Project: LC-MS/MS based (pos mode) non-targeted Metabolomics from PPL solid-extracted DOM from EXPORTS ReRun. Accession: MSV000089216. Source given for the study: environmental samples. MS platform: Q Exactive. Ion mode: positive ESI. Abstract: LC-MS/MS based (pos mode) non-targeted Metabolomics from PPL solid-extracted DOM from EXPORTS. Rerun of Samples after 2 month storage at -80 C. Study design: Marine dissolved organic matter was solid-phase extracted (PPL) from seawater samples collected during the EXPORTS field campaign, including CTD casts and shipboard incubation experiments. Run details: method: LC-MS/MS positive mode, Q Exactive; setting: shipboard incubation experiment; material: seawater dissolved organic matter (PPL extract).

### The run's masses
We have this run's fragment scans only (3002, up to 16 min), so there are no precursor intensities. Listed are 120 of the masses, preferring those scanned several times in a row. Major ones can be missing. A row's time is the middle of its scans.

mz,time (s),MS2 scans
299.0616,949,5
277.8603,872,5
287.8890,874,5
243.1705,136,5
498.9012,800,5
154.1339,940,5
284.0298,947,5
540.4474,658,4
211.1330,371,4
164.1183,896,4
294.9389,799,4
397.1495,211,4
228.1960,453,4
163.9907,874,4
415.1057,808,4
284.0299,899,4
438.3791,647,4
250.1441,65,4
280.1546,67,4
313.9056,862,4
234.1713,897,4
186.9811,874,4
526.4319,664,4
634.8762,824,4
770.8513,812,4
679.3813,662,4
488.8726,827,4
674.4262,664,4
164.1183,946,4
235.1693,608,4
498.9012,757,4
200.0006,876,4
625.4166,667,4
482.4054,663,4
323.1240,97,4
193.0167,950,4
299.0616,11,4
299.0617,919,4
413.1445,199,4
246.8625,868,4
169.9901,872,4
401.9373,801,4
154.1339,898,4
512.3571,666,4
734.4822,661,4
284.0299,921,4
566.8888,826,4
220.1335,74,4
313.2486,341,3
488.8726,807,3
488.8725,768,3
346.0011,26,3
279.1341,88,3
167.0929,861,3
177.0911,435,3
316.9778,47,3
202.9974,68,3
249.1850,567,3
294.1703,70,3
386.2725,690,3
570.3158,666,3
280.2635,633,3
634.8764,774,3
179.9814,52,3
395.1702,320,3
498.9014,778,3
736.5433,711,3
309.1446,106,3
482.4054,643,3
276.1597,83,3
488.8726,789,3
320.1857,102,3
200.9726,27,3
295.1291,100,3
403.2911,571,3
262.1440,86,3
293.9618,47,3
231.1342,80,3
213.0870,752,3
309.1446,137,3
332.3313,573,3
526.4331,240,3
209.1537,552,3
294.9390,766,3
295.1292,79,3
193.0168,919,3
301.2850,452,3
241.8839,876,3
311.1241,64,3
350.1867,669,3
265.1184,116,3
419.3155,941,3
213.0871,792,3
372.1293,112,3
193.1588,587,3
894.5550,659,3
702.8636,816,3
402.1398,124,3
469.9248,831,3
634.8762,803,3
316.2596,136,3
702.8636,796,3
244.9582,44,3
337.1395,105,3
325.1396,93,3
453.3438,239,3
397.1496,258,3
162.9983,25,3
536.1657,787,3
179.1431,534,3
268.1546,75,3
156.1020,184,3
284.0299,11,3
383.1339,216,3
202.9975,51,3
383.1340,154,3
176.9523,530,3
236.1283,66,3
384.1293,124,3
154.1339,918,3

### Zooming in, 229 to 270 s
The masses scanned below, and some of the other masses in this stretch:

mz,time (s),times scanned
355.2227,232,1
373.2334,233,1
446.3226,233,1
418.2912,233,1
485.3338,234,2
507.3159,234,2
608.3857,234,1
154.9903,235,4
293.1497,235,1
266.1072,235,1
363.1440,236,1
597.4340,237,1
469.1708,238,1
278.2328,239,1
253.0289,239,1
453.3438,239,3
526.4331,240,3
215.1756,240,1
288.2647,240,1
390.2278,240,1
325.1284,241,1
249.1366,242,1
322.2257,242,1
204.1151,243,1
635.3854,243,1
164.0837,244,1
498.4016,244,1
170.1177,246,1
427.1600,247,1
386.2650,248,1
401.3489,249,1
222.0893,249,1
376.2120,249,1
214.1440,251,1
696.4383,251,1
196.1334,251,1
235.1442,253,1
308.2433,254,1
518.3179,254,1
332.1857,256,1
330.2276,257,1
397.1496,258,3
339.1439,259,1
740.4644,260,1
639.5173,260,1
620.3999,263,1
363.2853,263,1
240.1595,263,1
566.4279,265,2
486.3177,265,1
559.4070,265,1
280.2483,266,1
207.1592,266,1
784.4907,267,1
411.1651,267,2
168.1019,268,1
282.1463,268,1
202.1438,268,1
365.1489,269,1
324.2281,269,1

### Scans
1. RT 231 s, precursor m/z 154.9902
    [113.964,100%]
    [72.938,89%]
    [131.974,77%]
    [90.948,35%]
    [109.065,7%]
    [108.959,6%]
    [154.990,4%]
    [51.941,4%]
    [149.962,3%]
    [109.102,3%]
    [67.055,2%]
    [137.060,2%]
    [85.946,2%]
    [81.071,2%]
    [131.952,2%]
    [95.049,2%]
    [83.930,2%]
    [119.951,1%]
Likely inorganic or metal-containing ion.

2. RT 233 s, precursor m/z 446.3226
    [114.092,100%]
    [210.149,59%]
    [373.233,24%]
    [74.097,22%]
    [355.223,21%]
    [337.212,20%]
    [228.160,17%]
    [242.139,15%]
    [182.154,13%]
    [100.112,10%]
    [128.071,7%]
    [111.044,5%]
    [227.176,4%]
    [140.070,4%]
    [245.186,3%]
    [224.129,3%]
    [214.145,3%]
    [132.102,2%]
Tentatively O=C(O)CCCCCC(=O)NCCCCCCCCNC(=O)CCCCCC(=O)O or a related isomer (C22H40N2O6, [M+NH4]+). Class: Fatty Acyls.
Assigned peaks:
- m/z 373.233 C18H33N2O6+ (loss of C4H11N)
- m/z 242.139 C12H20NO4+
- m/z 228.160 C12H22NO3+
- m/z 227.176 C12H23N2O2+
- m/z 210.149 C12H20NO2+
- m/z 182.154 C11H20NO+
- m/z 128.071 C6H10NO2+
- m/z 114.092 C6H12NO+
- m/z 111.044 C6H7O2+
- m/z 100.112 C6H14N+
- m/z 74.097 C4H12N+

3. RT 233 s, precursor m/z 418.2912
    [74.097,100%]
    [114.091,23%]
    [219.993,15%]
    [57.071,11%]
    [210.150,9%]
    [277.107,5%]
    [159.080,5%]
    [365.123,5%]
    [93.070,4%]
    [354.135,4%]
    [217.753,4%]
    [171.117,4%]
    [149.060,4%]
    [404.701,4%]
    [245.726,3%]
Best ion formula, uncertain: C20H40N3O6+. Another ion of the same compound would help confirm this.
Assigned peaks:
- m/z 210.150 C12H20NO2+
- m/z 159.080 C11H11O+
- m/z 114.091 C6H12NO+
- m/z 93.070 C7H9+
- m/z 74.097 C4H12N+
- m/z 57.071 C4H9+

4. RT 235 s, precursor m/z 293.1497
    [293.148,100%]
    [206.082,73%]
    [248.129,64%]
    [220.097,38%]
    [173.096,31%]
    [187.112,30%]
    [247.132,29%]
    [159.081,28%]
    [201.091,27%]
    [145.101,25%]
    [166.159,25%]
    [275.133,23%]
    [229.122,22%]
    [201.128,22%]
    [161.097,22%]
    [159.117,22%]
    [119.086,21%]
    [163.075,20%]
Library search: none. Candidate ion formulas, none certain: C15H21N2O4+, score 0.57. The first would be C15H20N2O4 as [M+H]+. Assuming C15H21N2O4+: assigned product ions: 248.129 C14H18NO3+, 220.097 C12H14NO3+, 206.082 C11H12NO3+, 201.128 C14H17O+, 201.091 C13H13O2+, 187.112 C13H15O+, 173.096 C12H13O+, 163.075 C10H11O2+, 161.097 C11H13O+, 159.117 C12H15+, 159.081 C11H11O+, 145.101 C11H13+, 119.086 C9H11+. Neutral losses: CH3NO to 248.129.

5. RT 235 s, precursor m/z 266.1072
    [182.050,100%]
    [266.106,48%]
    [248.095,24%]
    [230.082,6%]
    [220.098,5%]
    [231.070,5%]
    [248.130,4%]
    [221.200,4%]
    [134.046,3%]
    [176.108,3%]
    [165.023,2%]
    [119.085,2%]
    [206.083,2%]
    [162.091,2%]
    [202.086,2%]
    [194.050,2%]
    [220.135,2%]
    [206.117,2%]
Likely CSc1nc(NCC=C(C)CO)c2[nH]cnc2n1 (C11H15N5OS, [M+H]+). Class: Imidazopyrimidines.
Chance of each structure for C11H15N5OS [M+H]+:
- CSc1nc(NCC=C(C)CO)c2[nH]cnc2n1 0.77
- not listed 0.23
Assigned peaks:
- m/z 266.106 C11H16N5OS+ (precursor)
- m/z 231.070 C11H11N4S+ (loss of H2O + NH3)
- m/z 182.050 C6H8N5S+ (loss of C5H8O)

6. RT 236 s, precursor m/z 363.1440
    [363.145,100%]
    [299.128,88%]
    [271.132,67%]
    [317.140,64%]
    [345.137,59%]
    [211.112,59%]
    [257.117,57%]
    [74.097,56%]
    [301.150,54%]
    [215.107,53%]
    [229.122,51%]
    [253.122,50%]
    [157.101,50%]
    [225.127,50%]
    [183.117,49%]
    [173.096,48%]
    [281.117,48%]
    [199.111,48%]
Likely formula C19H22O7 ([M+H]+, ion C19H23O7+).
Chance of each structure for C19H22O7 [M+H]+:
- Nagilactone C, CC(C)c1oc(=O)cc2c1C(O)C1OC(=O)C3(C)C(O)C4OC4C2(C)C13 0.15
- CC(CO)C1OC(=O)C=C2C3(C)CC4OC4C4(C)C(=O)OC(C34)C3OC213 0.04
- not listed 0.81
Assigned peaks:
- m/z 363.145 C19H23O7+ (precursor)
- m/z 317.140 C18H21O5+ (loss of CH2O2)
- m/z 257.117 C16H17O3+
- m/z 229.122 C15H17O2+
- m/z 215.107 C14H15O2+
- m/z 211.112 C15H15O+
- m/z 199.111 C14H15O+
- m/z 183.117 C14H15+
- m/z 173.096 C12H13O+
- m/z 157.101 C12H13+

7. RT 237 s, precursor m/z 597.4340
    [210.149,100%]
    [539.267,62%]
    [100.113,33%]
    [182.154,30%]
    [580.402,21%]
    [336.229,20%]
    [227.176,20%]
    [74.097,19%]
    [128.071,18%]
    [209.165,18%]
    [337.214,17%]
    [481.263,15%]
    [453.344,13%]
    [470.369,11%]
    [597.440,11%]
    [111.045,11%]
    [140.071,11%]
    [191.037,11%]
Likely formula C30H56N6O6 ([M+H]+, ion C30H57N6O6+).
Chance of each structure for C30H56N6O6 [M+H]+:
- NC(=O)CCCCC(=O)NCCCCCCNC(=O)CCCCC(=O)NCCCCCCNC(=O)CCCCC(N)=O (in silico) 0.14
- not listed 0.86
Assigned peaks:
- m/z 597.440 C30H57N6O6+ (precursor)
- m/z 453.344 C24H45N4O4+
- m/z 337.214 C18H29N2O4+
- m/z 336.229 C18H30N3O3+
- m/z 227.176 C12H23N2O2+
- m/z 210.149 C12H20NO2+
- m/z 209.165 C12H21N2O+
- m/z 182.154 C11H20NO+
- m/z 140.071 C7H10NO2+
- m/z 128.071 C6H10NO2+
- m/z 111.045 C6H7O2+
- m/z 100.113 C6H14N+
- m/z 74.097 C4H12N+

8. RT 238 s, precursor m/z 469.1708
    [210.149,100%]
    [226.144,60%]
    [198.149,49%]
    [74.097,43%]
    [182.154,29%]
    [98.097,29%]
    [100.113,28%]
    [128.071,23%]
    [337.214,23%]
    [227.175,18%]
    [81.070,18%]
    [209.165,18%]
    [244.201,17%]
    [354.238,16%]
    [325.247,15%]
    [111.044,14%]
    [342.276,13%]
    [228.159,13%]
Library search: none. No confident formula. Low-mass fragments fit 128.071 C6H10NO2+, 111.044 C6H7O2+, 100.113 C6H14N+, 98.097 C6H12N+, 81.070 C6H9+.

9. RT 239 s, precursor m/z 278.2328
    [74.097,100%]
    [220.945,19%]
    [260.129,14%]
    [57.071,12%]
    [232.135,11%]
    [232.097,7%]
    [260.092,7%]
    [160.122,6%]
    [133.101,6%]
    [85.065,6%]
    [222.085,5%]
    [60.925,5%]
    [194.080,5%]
Best ion formula, uncertain: C14H32NO4+.
Assigned peaks:
- m/z 133.101 C10H13+
- m/z 85.065 C5H9O+
- m/z 74.097 C4H12N+
- m/z 57.071 C4H9+

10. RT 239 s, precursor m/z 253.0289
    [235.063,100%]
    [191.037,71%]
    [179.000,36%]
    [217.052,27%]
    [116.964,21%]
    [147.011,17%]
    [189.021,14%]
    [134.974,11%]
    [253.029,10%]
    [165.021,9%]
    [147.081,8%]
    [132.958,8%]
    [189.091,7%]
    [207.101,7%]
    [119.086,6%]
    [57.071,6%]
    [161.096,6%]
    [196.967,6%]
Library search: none. No confident formula. Neutral losses: HCl to 217.052.

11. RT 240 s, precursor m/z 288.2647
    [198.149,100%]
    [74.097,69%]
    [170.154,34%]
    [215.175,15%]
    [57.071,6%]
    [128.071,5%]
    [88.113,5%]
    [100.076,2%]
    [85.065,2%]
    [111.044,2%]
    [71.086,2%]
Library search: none. Candidate ion formulas, none certain: C15H34N3O2+, score 0.59. The first would be C15H33N3O2 as [M+H]+. Assuming C15H34N3O2+: fragment formulas: 215.175 C11H23N2O2+, 170.154 C10H20NO+, 128.071 C6H10NO2+, 88.113 C5H14N+, 74.097 C4H12N+, 57.071 C4H9+.

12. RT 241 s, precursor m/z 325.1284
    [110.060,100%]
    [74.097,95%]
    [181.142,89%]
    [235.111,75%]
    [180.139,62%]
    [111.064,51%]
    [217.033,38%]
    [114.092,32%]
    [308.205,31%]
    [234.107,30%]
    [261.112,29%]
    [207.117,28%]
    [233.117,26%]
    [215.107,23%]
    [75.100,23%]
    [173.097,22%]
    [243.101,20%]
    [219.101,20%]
Likely formula C16H20O7 ([M+H]+, ion C16H21O7+). Much of the strong signal is not assigned to this ion.

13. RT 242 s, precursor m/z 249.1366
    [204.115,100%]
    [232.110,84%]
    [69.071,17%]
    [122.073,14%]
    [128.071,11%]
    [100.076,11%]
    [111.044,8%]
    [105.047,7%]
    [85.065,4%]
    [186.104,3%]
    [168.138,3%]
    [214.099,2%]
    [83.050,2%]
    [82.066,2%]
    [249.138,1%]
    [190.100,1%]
Likely formula C11H21ClN2O2 ([M+H]+, ion C11H22ClN2O2+). Class: Fatty Acyls.
Chance of each structure for C11H21ClN2O2 [M+H]+:
- NC(=O)CCCCC(=O)NCCCCCCl (in silico) 0.21
- not listed 0.79
Assigned peaks:
- m/z 249.138 C11H22ClN2O2+ (precursor)
- m/z 232.110 C11H19ClNO2+ (loss of NH3)
- m/z 204.115 C10H19ClNO+ (loss of CH3NO)
- m/z 128.071 C6H10NO2+
- m/z 122.073 C5H13ClN+
- m/z 111.044 C6H7O2+
- m/z 105.047 C5H10Cl+
- m/z 100.076 C5H10NO+
- m/z 85.065 C5H9O+
- m/z 69.071 C5H9+

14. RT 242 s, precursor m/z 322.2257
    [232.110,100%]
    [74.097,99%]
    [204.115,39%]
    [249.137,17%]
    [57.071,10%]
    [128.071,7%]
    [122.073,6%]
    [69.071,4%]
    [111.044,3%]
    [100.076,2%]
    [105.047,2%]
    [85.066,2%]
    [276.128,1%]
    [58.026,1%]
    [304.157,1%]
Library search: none. Candidate ion formulas, none certain: C15H33ClN3O2+, score 0.12. Low-mass fragments fit 74.097 C4H12N+.

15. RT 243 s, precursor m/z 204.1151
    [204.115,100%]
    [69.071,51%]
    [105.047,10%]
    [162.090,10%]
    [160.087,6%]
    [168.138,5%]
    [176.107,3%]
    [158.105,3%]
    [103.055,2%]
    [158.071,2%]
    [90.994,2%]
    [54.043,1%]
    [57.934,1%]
Best ion formula, uncertain: C10H19ClNO+. May be an in-source fragment.
Assigned peaks:
- m/z 204.115 C10H19ClNO+ (precursor)
- m/z 168.138 C10H18NO+ (loss of HCl)
- m/z 105.047 C5H10Cl+ (loss of C5H9NO)
- m/z 69.071 C5H9+

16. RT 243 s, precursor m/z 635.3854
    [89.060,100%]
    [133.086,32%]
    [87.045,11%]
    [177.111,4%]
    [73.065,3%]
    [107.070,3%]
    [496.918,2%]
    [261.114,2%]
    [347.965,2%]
Likely HO-PEG14-OH, OCCOCCOCCOCCOCCOCCOCCOCCOCCOCCOCCOCCOCCOCCO (C28H58O15, [M+H]+). Class: Organooxygen compounds.
Chance of each structure for C28H58O15 [M+H]+:
- HO-PEG14-OH, OCCOCCOCCOCCOCCOCCOCCOCCOCCOCCOCCOCCOCCOCCO 0.83
- not listed 0.17
Assigned peaks:
- m/z 133.086 C6H13O3+
- m/z 89.060 C4H9O2+
- m/z 87.045 C4H7O2+

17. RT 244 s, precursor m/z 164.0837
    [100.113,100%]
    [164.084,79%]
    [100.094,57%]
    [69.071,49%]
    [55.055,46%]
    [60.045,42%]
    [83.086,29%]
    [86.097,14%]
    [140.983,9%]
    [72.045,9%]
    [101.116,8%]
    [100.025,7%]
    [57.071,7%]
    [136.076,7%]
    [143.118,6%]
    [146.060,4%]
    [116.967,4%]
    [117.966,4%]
Likely formula C7H14ClNO ([M+H]+, ion C7H15ClNO+).
Chance of each structure for C7H14ClNO [M+H]+:
- N-(5-chloropentyl)acetamide, CC(=O)NCCCCCCl 0.47
- not listed 0.53
Assigned peaks:
- m/z 164.084 C7H15ClNO+ (precursor)
- m/z 100.113 C6H14N+ (loss of CHClO)
- m/z 86.097 C5H12N+ (loss of C2H3ClO)
- m/z 83.086 C6H11+ (loss of CH4ClNO)
- m/z 72.045 C3H6NO+ (loss of C4H9Cl)
- m/z 69.071 C5H9+ (loss of C2H6ClNO)
- m/z 60.045 C2H6NO+
- m/z 57.071 C4H9+
- m/z 55.055 C4H7+

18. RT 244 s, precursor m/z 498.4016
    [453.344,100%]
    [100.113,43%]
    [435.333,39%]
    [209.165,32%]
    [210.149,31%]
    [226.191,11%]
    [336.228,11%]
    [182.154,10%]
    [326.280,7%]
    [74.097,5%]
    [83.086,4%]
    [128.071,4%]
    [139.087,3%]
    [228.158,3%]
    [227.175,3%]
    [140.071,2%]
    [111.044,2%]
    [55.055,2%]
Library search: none. No confident formula. Neutral losses: C2H7N to 453.344. Low-mass fragments fit 100.113 C6H14N+.

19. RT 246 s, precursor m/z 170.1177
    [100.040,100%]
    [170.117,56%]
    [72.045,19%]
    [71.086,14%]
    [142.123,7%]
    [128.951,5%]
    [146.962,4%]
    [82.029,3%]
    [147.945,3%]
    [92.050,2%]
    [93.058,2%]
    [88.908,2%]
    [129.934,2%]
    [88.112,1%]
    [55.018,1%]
Composition C9H16NO2+; not identified further.
Assigned peaks:
- m/z 170.117 C9H16NO2+ (precursor)
- m/z 142.123 C8H16NO+ (loss of CO)
- m/z 100.040 C4H6NO2+ (loss of C5H10)
- m/z 72.045 C3H6NO+ (loss of C6H10O)
- m/z 71.086 C5H11+ (loss of C4H5NO2)

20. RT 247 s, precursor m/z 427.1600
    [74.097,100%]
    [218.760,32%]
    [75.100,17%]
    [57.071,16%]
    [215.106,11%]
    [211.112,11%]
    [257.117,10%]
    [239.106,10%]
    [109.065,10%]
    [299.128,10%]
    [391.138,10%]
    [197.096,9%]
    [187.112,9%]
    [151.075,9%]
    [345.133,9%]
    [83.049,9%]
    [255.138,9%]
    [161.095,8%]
Composition C20H27O10+; not identified further. Another ion of the same compound would help confirm this. Much of the strong signal is not assigned to this ion.

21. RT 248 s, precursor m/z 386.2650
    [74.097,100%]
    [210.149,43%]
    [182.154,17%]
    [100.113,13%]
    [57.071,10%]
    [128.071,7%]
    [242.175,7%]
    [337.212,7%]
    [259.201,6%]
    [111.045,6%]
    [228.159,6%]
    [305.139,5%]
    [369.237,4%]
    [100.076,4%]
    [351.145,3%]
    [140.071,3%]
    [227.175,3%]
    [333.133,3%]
Composition C19H36N3O5+; not identified further.
Assigned peaks:
- m/z 242.175 C13H24NO3+
- m/z 210.149 C12H20NO2+
- m/z 182.154 C11H20NO+
- m/z 128.071 C6H10NO2+
- m/z 111.045 C6H7O2+
- m/z 100.113 C6H14N+
- m/z 74.097 C4H12N+
- m/z 57.071 C4H9+

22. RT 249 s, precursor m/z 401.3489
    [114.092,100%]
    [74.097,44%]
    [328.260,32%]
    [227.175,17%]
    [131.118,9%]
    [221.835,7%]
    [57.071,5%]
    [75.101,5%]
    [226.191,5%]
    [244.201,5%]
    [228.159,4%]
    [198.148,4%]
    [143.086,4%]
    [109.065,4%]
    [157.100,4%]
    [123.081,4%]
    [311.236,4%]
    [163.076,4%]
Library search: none. Candidate ion formulas, none certain: C21H45N4O3+, score 0.12. Low-mass fragments fit 131.118 C6H15N2O+, 114.092 C6H12NO+, 74.097 C4H12N+.

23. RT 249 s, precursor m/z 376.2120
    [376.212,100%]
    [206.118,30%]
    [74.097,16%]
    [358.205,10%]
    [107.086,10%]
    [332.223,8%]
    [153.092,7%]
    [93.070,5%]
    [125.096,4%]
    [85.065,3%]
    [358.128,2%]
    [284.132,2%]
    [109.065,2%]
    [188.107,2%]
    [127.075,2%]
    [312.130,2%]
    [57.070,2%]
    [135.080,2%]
Composition C21H30NO5+; not identified further.
Assigned peaks:
- m/z 376.212 C21H30NO5+ (precursor)
- m/z 332.223 C20H30NO3+ (loss of CO2)
- m/z 206.118 C12H16NO2+
- m/z 188.107 C12H14NO+
- m/z 153.092 C9H13O2+
- m/z 135.080 C9H11O+
- m/z 127.075 C7H11O2+
- m/z 125.096 C8H13O+
- m/z 109.065 C7H9O+
- m/z 107.086 C8H11+
- m/z 93.070 C7H9+
- m/z 85.065 C5H9O+
- m/z 74.097 C4H12N+
- m/z 57.070 C4H9+

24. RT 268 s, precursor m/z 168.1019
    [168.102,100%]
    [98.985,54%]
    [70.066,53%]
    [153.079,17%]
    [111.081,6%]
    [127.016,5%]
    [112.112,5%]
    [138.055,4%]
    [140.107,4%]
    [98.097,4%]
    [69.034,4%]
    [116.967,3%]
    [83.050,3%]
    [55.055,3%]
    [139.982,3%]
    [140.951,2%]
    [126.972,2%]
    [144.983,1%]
Composition C9H14NO2+; not identified further.
Assigned peaks:
- m/z 168.102 C9H14NO2+ (precursor)
- m/z 153.079 C8H11NO2+•
- m/z 140.107 C8H14NO+ (loss of CO)
- m/z 138.055 C7H8NO2+ (loss of C2H6)
- m/z 112.112 C7H14N+ (loss of C2O2)
- m/z 111.081 C7H11O+ (loss of C2H3NO)
- m/z 98.097 C6H12N+ (loss of C3H2O2)
- m/z 83.050 C5H7O+ (loss of C4H7NO)
- m/z 70.066 C4H8N+ (loss of C5H6O2)
- m/z 69.034 C4H5O+ (loss of C5H9NO)
- m/z 55.055 C4H7+

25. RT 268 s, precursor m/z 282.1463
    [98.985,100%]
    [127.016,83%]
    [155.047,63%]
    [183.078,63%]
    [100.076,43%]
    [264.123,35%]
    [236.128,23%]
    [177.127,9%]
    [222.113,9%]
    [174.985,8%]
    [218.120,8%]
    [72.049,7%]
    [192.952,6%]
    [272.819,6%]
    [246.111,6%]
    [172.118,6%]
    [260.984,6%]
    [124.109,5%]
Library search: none. Candidate ion formulas, none certain: C11H25NO5P+, score 0.30. Low-mass fragments fit 100.076 C5H10NO+.

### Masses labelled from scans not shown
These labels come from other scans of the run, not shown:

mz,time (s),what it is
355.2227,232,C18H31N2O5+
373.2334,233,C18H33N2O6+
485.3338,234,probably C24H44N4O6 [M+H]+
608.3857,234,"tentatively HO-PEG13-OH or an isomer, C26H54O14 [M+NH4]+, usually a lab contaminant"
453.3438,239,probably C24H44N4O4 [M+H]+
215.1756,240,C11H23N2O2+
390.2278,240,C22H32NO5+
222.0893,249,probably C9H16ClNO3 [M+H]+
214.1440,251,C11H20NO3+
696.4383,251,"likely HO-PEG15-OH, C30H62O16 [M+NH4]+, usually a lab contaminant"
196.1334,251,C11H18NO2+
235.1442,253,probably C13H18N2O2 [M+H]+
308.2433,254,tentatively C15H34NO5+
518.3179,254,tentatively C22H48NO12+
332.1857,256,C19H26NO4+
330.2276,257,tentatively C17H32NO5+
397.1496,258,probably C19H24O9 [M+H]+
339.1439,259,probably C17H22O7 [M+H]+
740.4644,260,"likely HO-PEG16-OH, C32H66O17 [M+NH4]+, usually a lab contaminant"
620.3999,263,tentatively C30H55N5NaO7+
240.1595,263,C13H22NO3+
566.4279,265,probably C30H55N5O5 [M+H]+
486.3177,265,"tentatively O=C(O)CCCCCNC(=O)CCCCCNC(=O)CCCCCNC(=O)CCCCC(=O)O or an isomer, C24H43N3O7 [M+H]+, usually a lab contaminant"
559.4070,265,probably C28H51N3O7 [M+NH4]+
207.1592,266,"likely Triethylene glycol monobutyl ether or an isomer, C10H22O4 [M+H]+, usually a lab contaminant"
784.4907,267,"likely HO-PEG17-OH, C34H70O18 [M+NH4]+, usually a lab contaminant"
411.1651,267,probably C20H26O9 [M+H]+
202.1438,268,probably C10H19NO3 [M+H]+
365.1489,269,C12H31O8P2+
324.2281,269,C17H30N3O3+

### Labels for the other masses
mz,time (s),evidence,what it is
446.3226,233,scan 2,"tentatively O=C(O)CCCCCC(=O)NCCCCCCCCNC(=O)CCCCCC(=O)O or an isomer, C22H40N2O6 [M+NH4]+"
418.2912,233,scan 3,tentatively C20H40N3O6+
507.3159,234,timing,probably [M+Na]+ of the molecule that gives 485.3338 (C24H44N4O6)
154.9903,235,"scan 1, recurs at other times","probably an inorganic or metal-containing ion (perhaps background, or a peak's tail)"
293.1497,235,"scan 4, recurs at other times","no label (perhaps background, or a peak's tail)"
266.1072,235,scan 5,"likely CSc1nc(NCC=C(C)CO)c2[nH]cnc2n1, C11H15N5OS [M+H]+"
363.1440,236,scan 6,probably C19H22O7 [M+H]+
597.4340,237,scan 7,probably C30H56N6O6 [M+H]+
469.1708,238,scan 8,no label
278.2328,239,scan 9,tentatively C14H32NO4+
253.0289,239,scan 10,no label
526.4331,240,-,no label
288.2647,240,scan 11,no label
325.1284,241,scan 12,probably C16H20O7 [M+H]+ (the spectrum may be mixed)
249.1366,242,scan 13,probably C11H21ClN2O2 [M+H]+
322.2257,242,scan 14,no label
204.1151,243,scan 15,tentatively C10H19ClNO+
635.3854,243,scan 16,"likely HO-PEG14-OH, C28H58O15 [M+H]+, usually a lab contaminant"
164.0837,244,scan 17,probably C7H14ClNO [M+H]+
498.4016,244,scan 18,no label
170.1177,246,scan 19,C9H16NO2+
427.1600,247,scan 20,probably C20H27O10+ (the spectrum may be mixed)
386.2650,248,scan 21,C19H36N3O5+
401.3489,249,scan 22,no label
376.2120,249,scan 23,C21H30NO5+
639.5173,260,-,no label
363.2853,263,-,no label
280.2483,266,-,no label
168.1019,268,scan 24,C9H14NO2+
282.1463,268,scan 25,no label

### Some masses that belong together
- At 234 s, 2 masses probably come from one molecule, C24H44N4O6: 485.3338 [M+H]+ and 507.3159 [M+Na]+.